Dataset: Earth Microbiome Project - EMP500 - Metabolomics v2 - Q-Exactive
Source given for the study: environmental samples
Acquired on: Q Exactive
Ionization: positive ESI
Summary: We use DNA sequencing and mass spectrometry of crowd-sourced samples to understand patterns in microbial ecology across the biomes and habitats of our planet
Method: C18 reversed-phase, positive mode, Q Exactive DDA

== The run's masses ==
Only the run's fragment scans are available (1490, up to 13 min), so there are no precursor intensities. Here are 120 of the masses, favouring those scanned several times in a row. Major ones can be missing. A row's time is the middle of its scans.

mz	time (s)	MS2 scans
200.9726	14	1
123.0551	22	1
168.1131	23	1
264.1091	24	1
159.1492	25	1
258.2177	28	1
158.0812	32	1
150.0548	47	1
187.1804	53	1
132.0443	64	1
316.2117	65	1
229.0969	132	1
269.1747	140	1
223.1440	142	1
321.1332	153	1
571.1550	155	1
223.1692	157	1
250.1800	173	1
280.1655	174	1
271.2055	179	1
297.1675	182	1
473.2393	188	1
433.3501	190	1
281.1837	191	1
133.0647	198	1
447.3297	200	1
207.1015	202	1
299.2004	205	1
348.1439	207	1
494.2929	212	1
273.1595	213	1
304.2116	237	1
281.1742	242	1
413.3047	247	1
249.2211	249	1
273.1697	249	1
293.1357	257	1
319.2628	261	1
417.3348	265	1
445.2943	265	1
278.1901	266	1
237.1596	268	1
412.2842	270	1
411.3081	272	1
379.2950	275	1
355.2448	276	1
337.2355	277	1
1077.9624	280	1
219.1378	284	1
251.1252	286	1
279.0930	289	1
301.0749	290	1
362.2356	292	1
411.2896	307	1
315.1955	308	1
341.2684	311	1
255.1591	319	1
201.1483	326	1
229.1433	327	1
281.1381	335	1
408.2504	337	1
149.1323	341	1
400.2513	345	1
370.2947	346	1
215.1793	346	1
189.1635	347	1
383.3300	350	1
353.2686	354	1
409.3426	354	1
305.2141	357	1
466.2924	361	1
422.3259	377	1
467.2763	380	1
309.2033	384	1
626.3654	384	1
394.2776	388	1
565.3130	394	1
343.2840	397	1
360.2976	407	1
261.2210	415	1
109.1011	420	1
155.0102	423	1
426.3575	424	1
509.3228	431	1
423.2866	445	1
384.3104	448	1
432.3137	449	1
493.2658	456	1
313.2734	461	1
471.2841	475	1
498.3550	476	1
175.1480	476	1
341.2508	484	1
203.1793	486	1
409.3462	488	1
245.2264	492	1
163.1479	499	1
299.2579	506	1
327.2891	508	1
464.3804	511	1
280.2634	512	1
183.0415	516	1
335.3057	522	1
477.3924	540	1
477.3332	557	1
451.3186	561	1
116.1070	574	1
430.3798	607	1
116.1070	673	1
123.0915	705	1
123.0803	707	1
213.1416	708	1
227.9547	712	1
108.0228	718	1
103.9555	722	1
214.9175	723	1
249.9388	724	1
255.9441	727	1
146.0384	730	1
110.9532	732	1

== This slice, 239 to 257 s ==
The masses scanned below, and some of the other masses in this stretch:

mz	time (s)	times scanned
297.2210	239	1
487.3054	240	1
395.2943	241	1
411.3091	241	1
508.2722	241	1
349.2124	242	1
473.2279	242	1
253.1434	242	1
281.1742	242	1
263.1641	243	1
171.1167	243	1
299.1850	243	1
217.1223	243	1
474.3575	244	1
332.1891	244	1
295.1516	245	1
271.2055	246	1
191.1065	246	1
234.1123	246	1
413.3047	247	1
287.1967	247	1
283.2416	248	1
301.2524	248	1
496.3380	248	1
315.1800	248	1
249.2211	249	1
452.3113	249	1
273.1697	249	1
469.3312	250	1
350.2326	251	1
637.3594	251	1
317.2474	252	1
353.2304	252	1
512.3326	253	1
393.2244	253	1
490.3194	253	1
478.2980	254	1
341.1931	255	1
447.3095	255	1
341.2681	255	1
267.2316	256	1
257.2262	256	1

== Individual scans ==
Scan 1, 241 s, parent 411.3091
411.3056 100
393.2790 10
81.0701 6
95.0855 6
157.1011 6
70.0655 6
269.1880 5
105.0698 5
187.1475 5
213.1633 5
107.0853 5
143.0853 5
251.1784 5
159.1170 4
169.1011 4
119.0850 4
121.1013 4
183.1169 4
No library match. No confident formula. By mass alone: 169.1011 C13H13+, 159.1170 C12H15+, 157.1011 C12H13+, 143.0853 C11H11+, 119.0850 C9H11+, 107.0853 C8H11+, 105.0698 C8H9+, 95.0855 C7H11+, 81.0701 C6H9+, 70.0655 C4H8N+.

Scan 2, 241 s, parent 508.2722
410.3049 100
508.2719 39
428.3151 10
Best ion formula, uncertain: C27H42NO6S+. Confidence 0.65. Class: Steroids and steroid derivatives.
Annotated peaks: m/z 508.2719 precursor | m/z 428.3151 C27H42NO3+ | m/z 410.3049 C27H40NO2+

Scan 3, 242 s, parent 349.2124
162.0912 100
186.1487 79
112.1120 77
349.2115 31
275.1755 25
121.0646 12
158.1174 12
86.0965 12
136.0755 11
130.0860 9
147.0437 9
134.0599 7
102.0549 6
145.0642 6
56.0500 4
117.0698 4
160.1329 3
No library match. Formula candidates: C19H29N2O4+, score 0.50. If right, neutral C19H28N2O4, [M+H]+. Under C19H29N2O4+: assigned product ions: 275.1755 C16H23N2O2+, 186.1487 C10H20NO2+, 162.0912 C10H12NO+, 158.1174 C8H16NO2+, 147.0437 C9H7O2+, 145.0642 C10H9O+, 136.0755 C8H10NO+, 134.0599 C8H8NO+, 130.0860 C6H12NO2+, 121.0646 C8H9O+, 112.1120 C7H14N+, 102.0549 C4H8NO2+, 86.0965 C5H12N+, 56.0500 C3H6N+.

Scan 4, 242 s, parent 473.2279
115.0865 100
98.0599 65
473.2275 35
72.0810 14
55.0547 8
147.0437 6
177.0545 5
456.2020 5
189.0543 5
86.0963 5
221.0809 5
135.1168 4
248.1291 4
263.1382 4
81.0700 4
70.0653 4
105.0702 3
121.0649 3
Best ion formula, uncertain: C25H33N2O7+. This ion alone may not settle the call. Confidence 0.81.
Annotated peaks: m/z 473.2275 precursor | m/z 456.2020 C25H30NO7+ | m/z 263.1382 C14H19N2O3+ | m/z 221.0809 C12H13O4+ | m/z 189.0543 C11H9O3+ | m/z 177.0545 C10H9O3+ | m/z 147.0437 C9H7O2+ | m/z 135.1168 C10H15+ | m/z 115.0865 C5H11N2O+ | m/z 98.0599 C5H8NO+ | m/z 86.0963 C5H12N+ | m/z 81.0700 C6H9+ | m/z 72.0810 C4H10N+ | m/z 70.0653 C4H8N+ | m/z 55.0547 C4H7+

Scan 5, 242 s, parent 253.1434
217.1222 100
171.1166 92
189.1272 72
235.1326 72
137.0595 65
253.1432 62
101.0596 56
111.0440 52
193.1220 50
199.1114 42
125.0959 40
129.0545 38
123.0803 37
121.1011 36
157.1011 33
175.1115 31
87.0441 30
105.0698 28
Ion formula C14H21O4+; adduct and structure open. Confidence 1.00.
Annotated peaks: m/z 253.1432 precursor | m/z 235.1326 C14H19O3+ | m/z 217.1222 C14H17O2+ | m/z 199.1114 C14H15O+ | m/z 193.1220 C12H17O2+ | m/z 189.1272 C13H17O+ | m/z 175.1115 C12H15O+ | m/z 171.1166 C13H15+ | m/z 157.1011 C12H13+ | m/z 137.0595 C8H9O2+ | m/z 129.0545 C6H9O3+ | m/z 125.0959 C8H13O+ | m/z 123.0803 C8H11O+ | m/z 111.0440 C6H7O2+ | m/z 105.0698 C8H9+ | m/z 101.0596 C5H9O2+ | m/z 87.0441 C4H7O2+

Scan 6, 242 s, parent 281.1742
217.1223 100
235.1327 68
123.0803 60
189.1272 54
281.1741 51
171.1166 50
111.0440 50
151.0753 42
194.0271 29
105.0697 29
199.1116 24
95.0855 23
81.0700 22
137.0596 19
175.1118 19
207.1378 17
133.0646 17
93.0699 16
Ion formula C16H25O4+; adduct and structure open. Confidence 0.98.
Annotated peaks: m/z 281.1741 precursor | m/z 235.1327 C14H19O3+ | m/z 217.1223 C14H17O2+ | m/z 207.1378 C13H19O2+ | m/z 199.1116 C14H15O+ | m/z 189.1272 C13H17O+ | m/z 175.1118 C12H15O+ | m/z 171.1166 C13H15+ | m/z 151.0753 C9H11O2+ | m/z 137.0596 C8H9O2+ | m/z 133.0646 C9H9O+ | m/z 123.0803 C8H11O+ | m/z 111.0440 C6H7O2+ | m/z 105.0697 C8H9+ | m/z 95.0855 C7H11+ | m/z 93.0699 C7H9+ | m/z 81.0700 C6H9+

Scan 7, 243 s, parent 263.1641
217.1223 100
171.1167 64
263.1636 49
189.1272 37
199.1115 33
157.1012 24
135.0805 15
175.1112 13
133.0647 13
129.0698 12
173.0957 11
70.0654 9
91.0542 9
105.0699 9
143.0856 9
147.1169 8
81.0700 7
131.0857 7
Ion formula C16H23O3+; adduct and structure open. Confidence 0.99.
Annotated peaks: m/z 263.1636 precursor | m/z 217.1223 C14H17O2+ | m/z 199.1115 C14H15O+ | m/z 189.1272 C13H17O+ | m/z 175.1112 C12H15O+ | m/z 173.0957 C12H13O+ | m/z 171.1167 C13H15+ | m/z 157.1012 C12H13+ | m/z 147.1169 C11H15+ | m/z 143.0856 C11H11+ | m/z 135.0805 C9H11O+ | m/z 133.0647 C9H9O+ | m/z 131.0857 C10H11+ | m/z 129.0698 C10H9+ | m/z 105.0699 C8H9+ | m/z 91.0542 C7H7+ | m/z 81.0700 C6H9+

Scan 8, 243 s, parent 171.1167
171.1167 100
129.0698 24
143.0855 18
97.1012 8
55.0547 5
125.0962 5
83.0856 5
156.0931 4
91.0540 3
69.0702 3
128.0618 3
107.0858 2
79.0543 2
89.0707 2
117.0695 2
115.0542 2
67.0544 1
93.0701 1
Ion formula C13H15+; adduct and structure open. Confidence 0.95.
Annotated peaks: m/z 171.1167 precursor | m/z 156.0931 C12H12+• | m/z 143.0855 C11H11+ | m/z 129.0698 C10H9+ | m/z 128.0618 C10H8+• | m/z 117.0695 C9H9+ | m/z 115.0542 C9H7+ | m/z 107.0858 C8H11+ | m/z 93.0701 C7H9+ | m/z 91.0540 C7H7+ | m/z 83.0856 C6H11+ | m/z 79.0543 C6H7+ | m/z 69.0702 C5H9+ | m/z 67.0544 C5H7+ | m/z 55.0547 C4H7+

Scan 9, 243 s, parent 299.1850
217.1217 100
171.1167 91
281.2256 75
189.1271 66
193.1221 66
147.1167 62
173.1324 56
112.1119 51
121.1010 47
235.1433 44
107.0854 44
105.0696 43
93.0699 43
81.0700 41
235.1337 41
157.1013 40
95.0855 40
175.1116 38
C16H27O5+; most likely C16H26O5 as [M+H]+. No structure assigned. Confidence 0.84.
Annotated peaks: m/z 217.1217 C14H17O2+ | m/z 193.1221 C12H17O2+ | m/z 189.1271 C13H17O+ | m/z 173.1324 C13H17+ | m/z 171.1167 C13H15+ | m/z 157.1013 C12H13+ | m/z 147.1167 C11H15+ | m/z 107.0854 C8H11+ | m/z 105.0696 C8H9+ | m/z 95.0855 C7H11+ | m/z 93.0699 C7H9+ | m/z 81.0700 C6H9+

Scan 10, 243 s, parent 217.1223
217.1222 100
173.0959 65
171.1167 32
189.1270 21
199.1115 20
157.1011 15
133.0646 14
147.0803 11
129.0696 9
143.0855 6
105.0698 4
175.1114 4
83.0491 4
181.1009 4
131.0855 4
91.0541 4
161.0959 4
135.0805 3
Ion formula C14H17O2+; adduct and structure open. Confidence 1.00.
Annotated peaks: m/z 217.1222 precursor | m/z 199.1115 C14H15O+ | m/z 189.1270 C13H17O+ | m/z 181.1009 C14H13+ | m/z 175.1114 C12H15O+ | m/z 173.0959 C12H13O+ | m/z 171.1167 C13H15+ | m/z 161.0959 C11H13O+ | m/z 157.1011 C12H13+ | m/z 147.0803 C10H11O+ | m/z 143.0855 C11H11+ | m/z 135.0805 C9H11O+ | m/z 133.0646 C9H9O+ | m/z 131.0855 C10H11+ | m/z 129.0696 C10H9+ | m/z 105.0698 C8H9+ | m/z 91.0541 C7H7+ | m/z 83.0491 C5H7O+

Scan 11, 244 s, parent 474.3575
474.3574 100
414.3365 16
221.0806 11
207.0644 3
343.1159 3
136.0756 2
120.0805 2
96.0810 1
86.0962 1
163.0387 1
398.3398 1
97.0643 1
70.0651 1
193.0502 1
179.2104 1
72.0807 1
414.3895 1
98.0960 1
Best ion formula, uncertain: C29H48NO4+. Confidence 0.84.
Annotated peaks: m/z 474.3574 precursor | m/z 414.3365 C27H44NO2+ | m/z 221.0806 C12H13O4+ | m/z 207.0644 C11H11O4+ | m/z 163.0387 C9H7O3+ | m/z 136.0756 C8H10NO+ | m/z 120.0805 C8H10N+ | m/z 96.0810 C6H10N+ | m/z 86.0962 C5H12N+

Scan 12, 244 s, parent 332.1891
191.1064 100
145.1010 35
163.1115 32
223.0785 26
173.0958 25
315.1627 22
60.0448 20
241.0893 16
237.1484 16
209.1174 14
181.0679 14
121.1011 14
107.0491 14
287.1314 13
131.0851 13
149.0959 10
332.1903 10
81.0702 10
C16H30NO4S+; most likely C16H29NO4S as [M+H]+. No structure assigned. A better scan would help confirm this. Confidence 0.86.
Annotated peaks: m/z 332.1903 precursor | m/z 315.1627 C16H27O4S+ | m/z 287.1314 C14H23O4S+ | m/z 237.1484 C14H21O3+ | m/z 209.1174 C12H17O3+ | m/z 181.0679 C10H13OS+ | m/z 173.0958 C12H13O+ | m/z 163.1115 C11H15O+ | m/z 149.0959 C10H13O+ | m/z 145.1010 C11H13+ | m/z 131.0851 C10H11+ | m/z 107.0491 C7H7O+ | m/z 81.0702 C6H9+ | m/z 60.0448 C2H6NO+

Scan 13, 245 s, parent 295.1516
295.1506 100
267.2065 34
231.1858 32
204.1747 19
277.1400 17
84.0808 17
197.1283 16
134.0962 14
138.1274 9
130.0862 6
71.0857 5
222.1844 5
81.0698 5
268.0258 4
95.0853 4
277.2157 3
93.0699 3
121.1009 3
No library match. No confident formula. Losses from the precursor: H2O to 277.1400. By mass alone: 138.1274 C9H16N+, 134.0962 C9H12N+, 130.0862 C6H12NO2+, 95.0853 C7H11+, 93.0699 C7H9+, 84.0808 C5H10N+, 81.0698 C6H9+, 71.0857 C5H11+.

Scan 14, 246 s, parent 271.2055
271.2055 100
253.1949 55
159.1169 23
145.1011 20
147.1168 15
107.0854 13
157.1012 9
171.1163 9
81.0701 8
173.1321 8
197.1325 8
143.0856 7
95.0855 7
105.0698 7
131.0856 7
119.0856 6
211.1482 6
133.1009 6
Ion formula C19H27O+; adduct and structure open. Confidence 1.00. Class: Steroids and steroid derivatives.
Annotated peaks: m/z 271.2055 precursor | m/z 253.1949 C19H25+ | m/z 211.1482 C16H19+ | m/z 197.1325 C15H17+ | m/z 173.1321 C13H17+ | m/z 171.1163 C13H15+ | m/z 159.1169 C12H15+ | m/z 157.1012 C12H13+ | m/z 147.1168 C11H15+ | m/z 145.1011 C11H13+ | m/z 143.0856 C11H11+ | m/z 133.1009 C10H13+ | m/z 131.0856 C10H11+ | m/z 119.0856 C9H11+ | m/z 107.0854 C8H11+ | m/z 105.0698 C8H9+ | m/z 95.0855 C7H11+ | m/z 81.0701 C6H9+

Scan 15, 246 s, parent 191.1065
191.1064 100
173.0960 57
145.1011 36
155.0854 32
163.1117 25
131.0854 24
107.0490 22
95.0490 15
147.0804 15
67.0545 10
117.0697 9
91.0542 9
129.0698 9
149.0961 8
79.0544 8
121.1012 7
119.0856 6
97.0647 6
Ion formula C12H15O2+; adduct and structure open. Confidence 1.00.
Annotated peaks: m/z 191.1064 precursor | m/z 173.0960 C12H13O+ | m/z 163.1117 C11H15O+ | m/z 155.0854 C12H11+ | m/z 149.0961 C10H13O+ | m/z 147.0804 C10H11O+ | m/z 145.1011 C11H13+ | m/z 131.0854 C10H11+ | m/z 129.0698 C10H9+ | m/z 119.0856 C9H11+ | m/z 117.0697 C9H9+ | m/z 107.0490 C7H7O+ | m/z 97.0647 C6H9O+ | m/z 95.0490 C6H7O+ | m/z 91.0542 C7H7+ | m/z 79.0544 C6H7+ | m/z 67.0545 C5H7+

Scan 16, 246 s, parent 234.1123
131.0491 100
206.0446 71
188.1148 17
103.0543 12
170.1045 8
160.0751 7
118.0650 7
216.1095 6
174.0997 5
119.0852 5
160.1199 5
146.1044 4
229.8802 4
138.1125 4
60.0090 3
Best ion formula, uncertain: C13H16NO3+. Confidence 0.77.
Annotated peaks: m/z 160.0751 C10H10NO+ | m/z 131.0491 C9H7O+ | m/z 119.0852 C9H11+ | m/z 118.0650 C8H8N+ | m/z 103.0543 C8H7+

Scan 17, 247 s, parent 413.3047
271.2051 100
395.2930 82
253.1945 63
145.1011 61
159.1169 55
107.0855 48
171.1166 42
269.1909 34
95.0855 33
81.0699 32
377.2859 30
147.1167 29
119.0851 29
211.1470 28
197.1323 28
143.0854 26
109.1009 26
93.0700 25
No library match. No confident formula. Losses from the precursor: H2O to 395.2930. By mass alone: 171.1166 C13H15+, 159.1169 C12H15+, 147.1167 C11H15+, 145.1011 C11H13+, 143.0854 C11H11+, 119.0851 C9H11+, 109.1009 C8H13+, 107.0855 C8H11+, 95.0855 C7H11+, 93.0700 C7H9+, 81.0699 C6H9+.

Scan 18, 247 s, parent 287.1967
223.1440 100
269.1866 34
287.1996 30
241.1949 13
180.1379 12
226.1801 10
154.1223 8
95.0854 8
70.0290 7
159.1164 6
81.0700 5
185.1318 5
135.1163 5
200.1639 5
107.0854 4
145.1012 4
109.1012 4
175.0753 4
Best ion formula, uncertain: C17H28NaO2+. This ion alone may not settle the call.

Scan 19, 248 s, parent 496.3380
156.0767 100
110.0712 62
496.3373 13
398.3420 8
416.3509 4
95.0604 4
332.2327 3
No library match. Formula candidates: C26H46N3O6+, score 0.43. By mass alone: 156.0767 C6H10N3O2+, 110.0712 C5H8N3+.

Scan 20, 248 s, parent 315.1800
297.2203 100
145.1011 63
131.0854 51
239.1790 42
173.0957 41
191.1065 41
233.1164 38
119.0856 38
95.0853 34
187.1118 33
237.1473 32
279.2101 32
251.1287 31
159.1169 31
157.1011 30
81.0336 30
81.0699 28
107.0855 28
C16H27O6+; most likely C16H26O6 as [M+H]+. No structure assigned. Confidence 0.88.
Annotated peaks: m/z 233.1164 C14H17O3+ | m/z 187.1118 C13H15O+ | m/z 173.0957 C12H13O+ | m/z 159.1169 C12H15+ | m/z 157.1011 C12H13+ | m/z 145.1011 C11H13+ | m/z 131.0854 C10H11+ | m/z 119.0856 C9H11+ | m/z 107.0855 C8H11+ | m/z 95.0853 C7H11+ | m/z 81.0699 C6H9+ | m/z 81.0336 C5H5O+

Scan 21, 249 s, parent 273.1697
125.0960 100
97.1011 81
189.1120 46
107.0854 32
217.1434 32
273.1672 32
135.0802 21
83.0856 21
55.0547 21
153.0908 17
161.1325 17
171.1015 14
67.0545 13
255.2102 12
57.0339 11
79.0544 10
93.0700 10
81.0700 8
C14H25O5+; most likely C14H24O5 as [M+H]+. No structure assigned. Confidence 0.81.
Annotated peaks: m/z 273.1672 precursor | m/z 217.1434 C11H21O4+ | m/z 189.1120 C9H17O4+ | m/z 171.1015 C9H15O3+ | m/z 161.1325 C12H17+ | m/z 153.0908 C9H13O2+ | m/z 135.0802 C9H11O+ | m/z 125.0960 C8H13O+ | m/z 107.0854 C8H11+ | m/z 97.1011 C7H13+ | m/z 93.0700 C7H9+ | m/z 83.0856 C6H11+ | m/z 81.0700 C6H9+ | m/z 79.0544 C6H7+ | m/z 67.0545 C5H7+ | m/z 57.0339 C3H5O+ | m/z 55.0547 C4H7+

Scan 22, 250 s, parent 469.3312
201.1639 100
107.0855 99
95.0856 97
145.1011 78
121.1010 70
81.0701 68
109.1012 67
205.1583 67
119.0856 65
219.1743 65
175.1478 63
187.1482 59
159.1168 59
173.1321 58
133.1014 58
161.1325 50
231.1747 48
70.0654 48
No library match. No confident formula. By mass alone: 173.1321 C13H17+, 161.1325 C12H17+, 159.1168 C12H15+, 145.1011 C11H13+, 133.1014 C10H13+, 119.0856 C9H11+, 109.1012 C8H13+, 107.0855 C8H11+, 95.0856 C7H11+, 81.0701 C6H9+, 70.0654 C4H8N+.

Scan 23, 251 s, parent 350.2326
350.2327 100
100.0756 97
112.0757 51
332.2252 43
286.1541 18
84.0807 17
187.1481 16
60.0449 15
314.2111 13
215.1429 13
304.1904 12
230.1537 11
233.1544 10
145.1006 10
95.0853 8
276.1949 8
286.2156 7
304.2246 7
C20H32NO4+; most likely C20H31NO4 as [M+H]+. No structure assigned. Confidence 0.77.
Annotated peaks: m/z 350.2327 precursor | m/z 314.2111 C20H28NO2+ | m/z 304.1904 C18H26NO3+ | m/z 286.2156 C19H28NO+ | m/z 276.1949 C17H26NO2+ | m/z 233.1544 C15H21O2+ | m/z 230.1537 C15H20NO+ | m/z 215.1429 C15H19O+ | m/z 187.1481 C14H19+ | m/z 145.1006 C11H13+ | m/z 112.0757 C6H10NO+ | m/z 100.0756 C5H10NO+ | m/z 95.0853 C7H11+ | m/z 84.0807 C5H10N+ | m/z 60.0449 C2H6NO+

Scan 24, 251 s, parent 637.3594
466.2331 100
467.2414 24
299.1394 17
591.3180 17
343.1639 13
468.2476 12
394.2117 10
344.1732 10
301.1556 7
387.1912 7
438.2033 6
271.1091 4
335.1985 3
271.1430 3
Best ion formula, uncertain: C35H49N4O7+. Confidence 0.69.
Annotated peaks: m/z 591.3180 C33H43N4O6+ | m/z 466.2331 C26H32N3O5+ | m/z 394.2117 C23H28N3O3+ | m/z 387.1912 C21H27N2O5+ | m/z 299.1394 C17H19N2O3+

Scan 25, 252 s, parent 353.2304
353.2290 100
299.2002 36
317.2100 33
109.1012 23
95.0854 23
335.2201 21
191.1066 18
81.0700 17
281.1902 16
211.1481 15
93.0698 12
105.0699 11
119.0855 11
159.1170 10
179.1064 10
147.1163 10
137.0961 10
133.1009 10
Best ion formula, uncertain: C18H34NaO5+. This ion alone may not settle the call. Confidence 0.74.
Annotated peaks: m/z 353.2290 precursor | m/z 335.2201 C18H32NaO4+ | m/z 211.1481 C16H19+ | m/z 191.1066 C12H15O2+ | m/z 179.1064 C11H15O2+ | m/z 159.1170 C12H15+ | m/z 147.1163 C11H15+ | m/z 137.0961 C9H13O+ | m/z 133.1009 C10H13+ | m/z 119.0855 C9H11+ | m/z 109.1012 C8H13+ | m/z 105.0699 C8H9+ | m/z 95.0854 C7H11+ | m/z 93.0698 C7H9+ | m/z 81.0700 C6H9+

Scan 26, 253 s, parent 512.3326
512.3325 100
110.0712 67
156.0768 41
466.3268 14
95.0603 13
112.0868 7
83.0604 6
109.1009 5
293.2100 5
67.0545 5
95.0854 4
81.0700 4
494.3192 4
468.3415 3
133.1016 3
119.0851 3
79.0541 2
C26H46N3O7+; most likely C26H45N3O7 as [M+H]+. No structure assigned. Confidence 0.92.
Annotated peaks: m/z 512.3325 precursor | m/z 468.3415 C25H46N3O5+ | m/z 466.3268 C25H44N3O5+ | m/z 156.0768 C6H10N3O2+ | m/z 133.1016 C10H13+ | m/z 119.0851 C9H11+ | m/z 112.0868 C5H10N3+ | m/z 110.0712 C5H8N3+ | m/z 109.1009 C8H13+ | m/z 95.0854 C7H11+ | m/z 95.0603 C5H7N2+ | m/z 83.0604 C4H7N2+ | m/z 81.0700 C6H9+ | m/z 67.0545 C5H7+

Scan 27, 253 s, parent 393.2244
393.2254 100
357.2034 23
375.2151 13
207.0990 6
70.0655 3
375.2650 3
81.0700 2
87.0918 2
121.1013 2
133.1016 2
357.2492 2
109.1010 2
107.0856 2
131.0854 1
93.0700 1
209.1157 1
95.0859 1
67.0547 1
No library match. No confident formula. Losses from the precursor: H2O to 375.2151, 2 H2O to 357.2034. By mass alone: 131.0854 C10H11+, 109.1010 C8H13+, 107.0856 C8H11+, 95.0859 C7H11+, 93.0700 C7H9+, 87.0918 C4H11N2+, 81.0700 C6H9+, 70.0655 C4H8N+, 67.0547 C5H7+.

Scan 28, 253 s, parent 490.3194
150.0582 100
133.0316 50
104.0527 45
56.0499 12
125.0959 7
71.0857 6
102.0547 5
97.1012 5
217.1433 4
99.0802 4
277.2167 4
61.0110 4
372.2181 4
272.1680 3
Precursor ion composition C25H48NO6S+; no structure assigned.
Annotated peaks: m/z 277.2167 C18H29O2+ | m/z 217.1433 C11H21O4+ | m/z 150.0582 C5H12NO2S+ | m/z 133.0316 C5H9O2S+ | m/z 125.0959 C8H13O+ | m/z 104.0527 C4H10NS+ | m/z 102.0547 C4H8NO2+ | m/z 99.0802 C6H11O+ | m/z 97.1012 C7H13+ | m/z 71.0857 C5H11+ | m/z 56.0499 C3H6N+

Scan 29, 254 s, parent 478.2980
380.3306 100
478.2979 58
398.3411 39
Best ion formula, uncertain: C27H44NO4S+. Confidence 0.56.
Annotated peaks: m/z 478.2979 precursor | m/z 398.3411 C27H44NO+ | m/z 380.3306 C27H42N+

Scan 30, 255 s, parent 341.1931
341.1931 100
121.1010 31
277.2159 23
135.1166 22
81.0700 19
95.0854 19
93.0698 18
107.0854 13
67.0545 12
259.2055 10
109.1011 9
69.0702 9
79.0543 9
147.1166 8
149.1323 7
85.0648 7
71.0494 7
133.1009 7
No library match. No confident formula. By mass alone: 149.1323 C11H17+, 147.1166 C11H15+, 135.1166 C10H15+, 133.1009 C10H13+, 109.1011 C8H13+, 107.0854 C8H11+, 95.0854 C7H11+, 93.0698 C7H9+, 85.0648 C5H9O+, 81.0700 C6H9+, 79.0543 C6H7+, 71.0494 C4H7O+, 69.0702 C5H9+, 67.0545 C5H7+.

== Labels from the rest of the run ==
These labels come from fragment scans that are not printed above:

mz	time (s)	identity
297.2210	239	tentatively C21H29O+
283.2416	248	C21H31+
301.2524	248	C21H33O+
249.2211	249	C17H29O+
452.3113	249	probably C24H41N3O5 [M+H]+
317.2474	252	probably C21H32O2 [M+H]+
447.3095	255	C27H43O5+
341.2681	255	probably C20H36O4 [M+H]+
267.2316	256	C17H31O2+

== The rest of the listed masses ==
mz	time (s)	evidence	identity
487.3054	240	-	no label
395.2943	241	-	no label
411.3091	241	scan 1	no label
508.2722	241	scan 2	tentatively C27H42NO6S+
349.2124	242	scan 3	no label
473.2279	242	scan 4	tentatively C25H33N2O7+
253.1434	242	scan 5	C14H21O4+
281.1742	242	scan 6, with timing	probably [M+H-H2O]+ of the molecule that gives 299.1850 (C16H26O5)
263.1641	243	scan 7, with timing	probably [M+H-2H2O]+ of the molecule that gives 299.1850 (C16H26O5)
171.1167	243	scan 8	C13H15+
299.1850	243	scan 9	probably C16H26O5 [M+H]+
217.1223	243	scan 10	C14H17O2+
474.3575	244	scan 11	tentatively C29H48NO4+
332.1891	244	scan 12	probably C16H29NO4S [M+H]+
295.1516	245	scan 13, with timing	probably [M+Na]+ of the molecule that gives 273.1697 (C14H24O5)
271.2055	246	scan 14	C19H27O+
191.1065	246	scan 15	C12H15O2+
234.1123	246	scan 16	tentatively C13H16NO3+
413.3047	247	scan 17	no label
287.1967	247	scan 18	tentatively C17H28NaO2+
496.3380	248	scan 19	no label
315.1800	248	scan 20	probably C16H26O6 [M+H]+
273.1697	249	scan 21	probably C14H24O5 [M+H]+
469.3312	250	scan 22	no label
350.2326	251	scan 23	probably C20H31NO4 [M+H]+
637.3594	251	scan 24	tentatively C35H49N4O7+
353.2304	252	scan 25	tentatively C18H34NaO5+
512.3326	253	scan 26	probably C26H45N3O7 [M+H]+
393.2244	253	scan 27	no label
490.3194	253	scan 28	C25H48NO6S+
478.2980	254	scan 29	tentatively C27H44NO4S+
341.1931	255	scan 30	no label
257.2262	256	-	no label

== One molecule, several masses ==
- At 243 s, 3 masses probably come from one molecule, C16H26O5: 299.1850 [M+H]+, 281.1742 [M+H-H2O]+ and 263.1641 [M+H-2H2O]+.
- At 249 s, 2 masses probably come from one molecule, C14H24O5: 273.1697 [M+H]+ and 295.1516 [M+Na]+.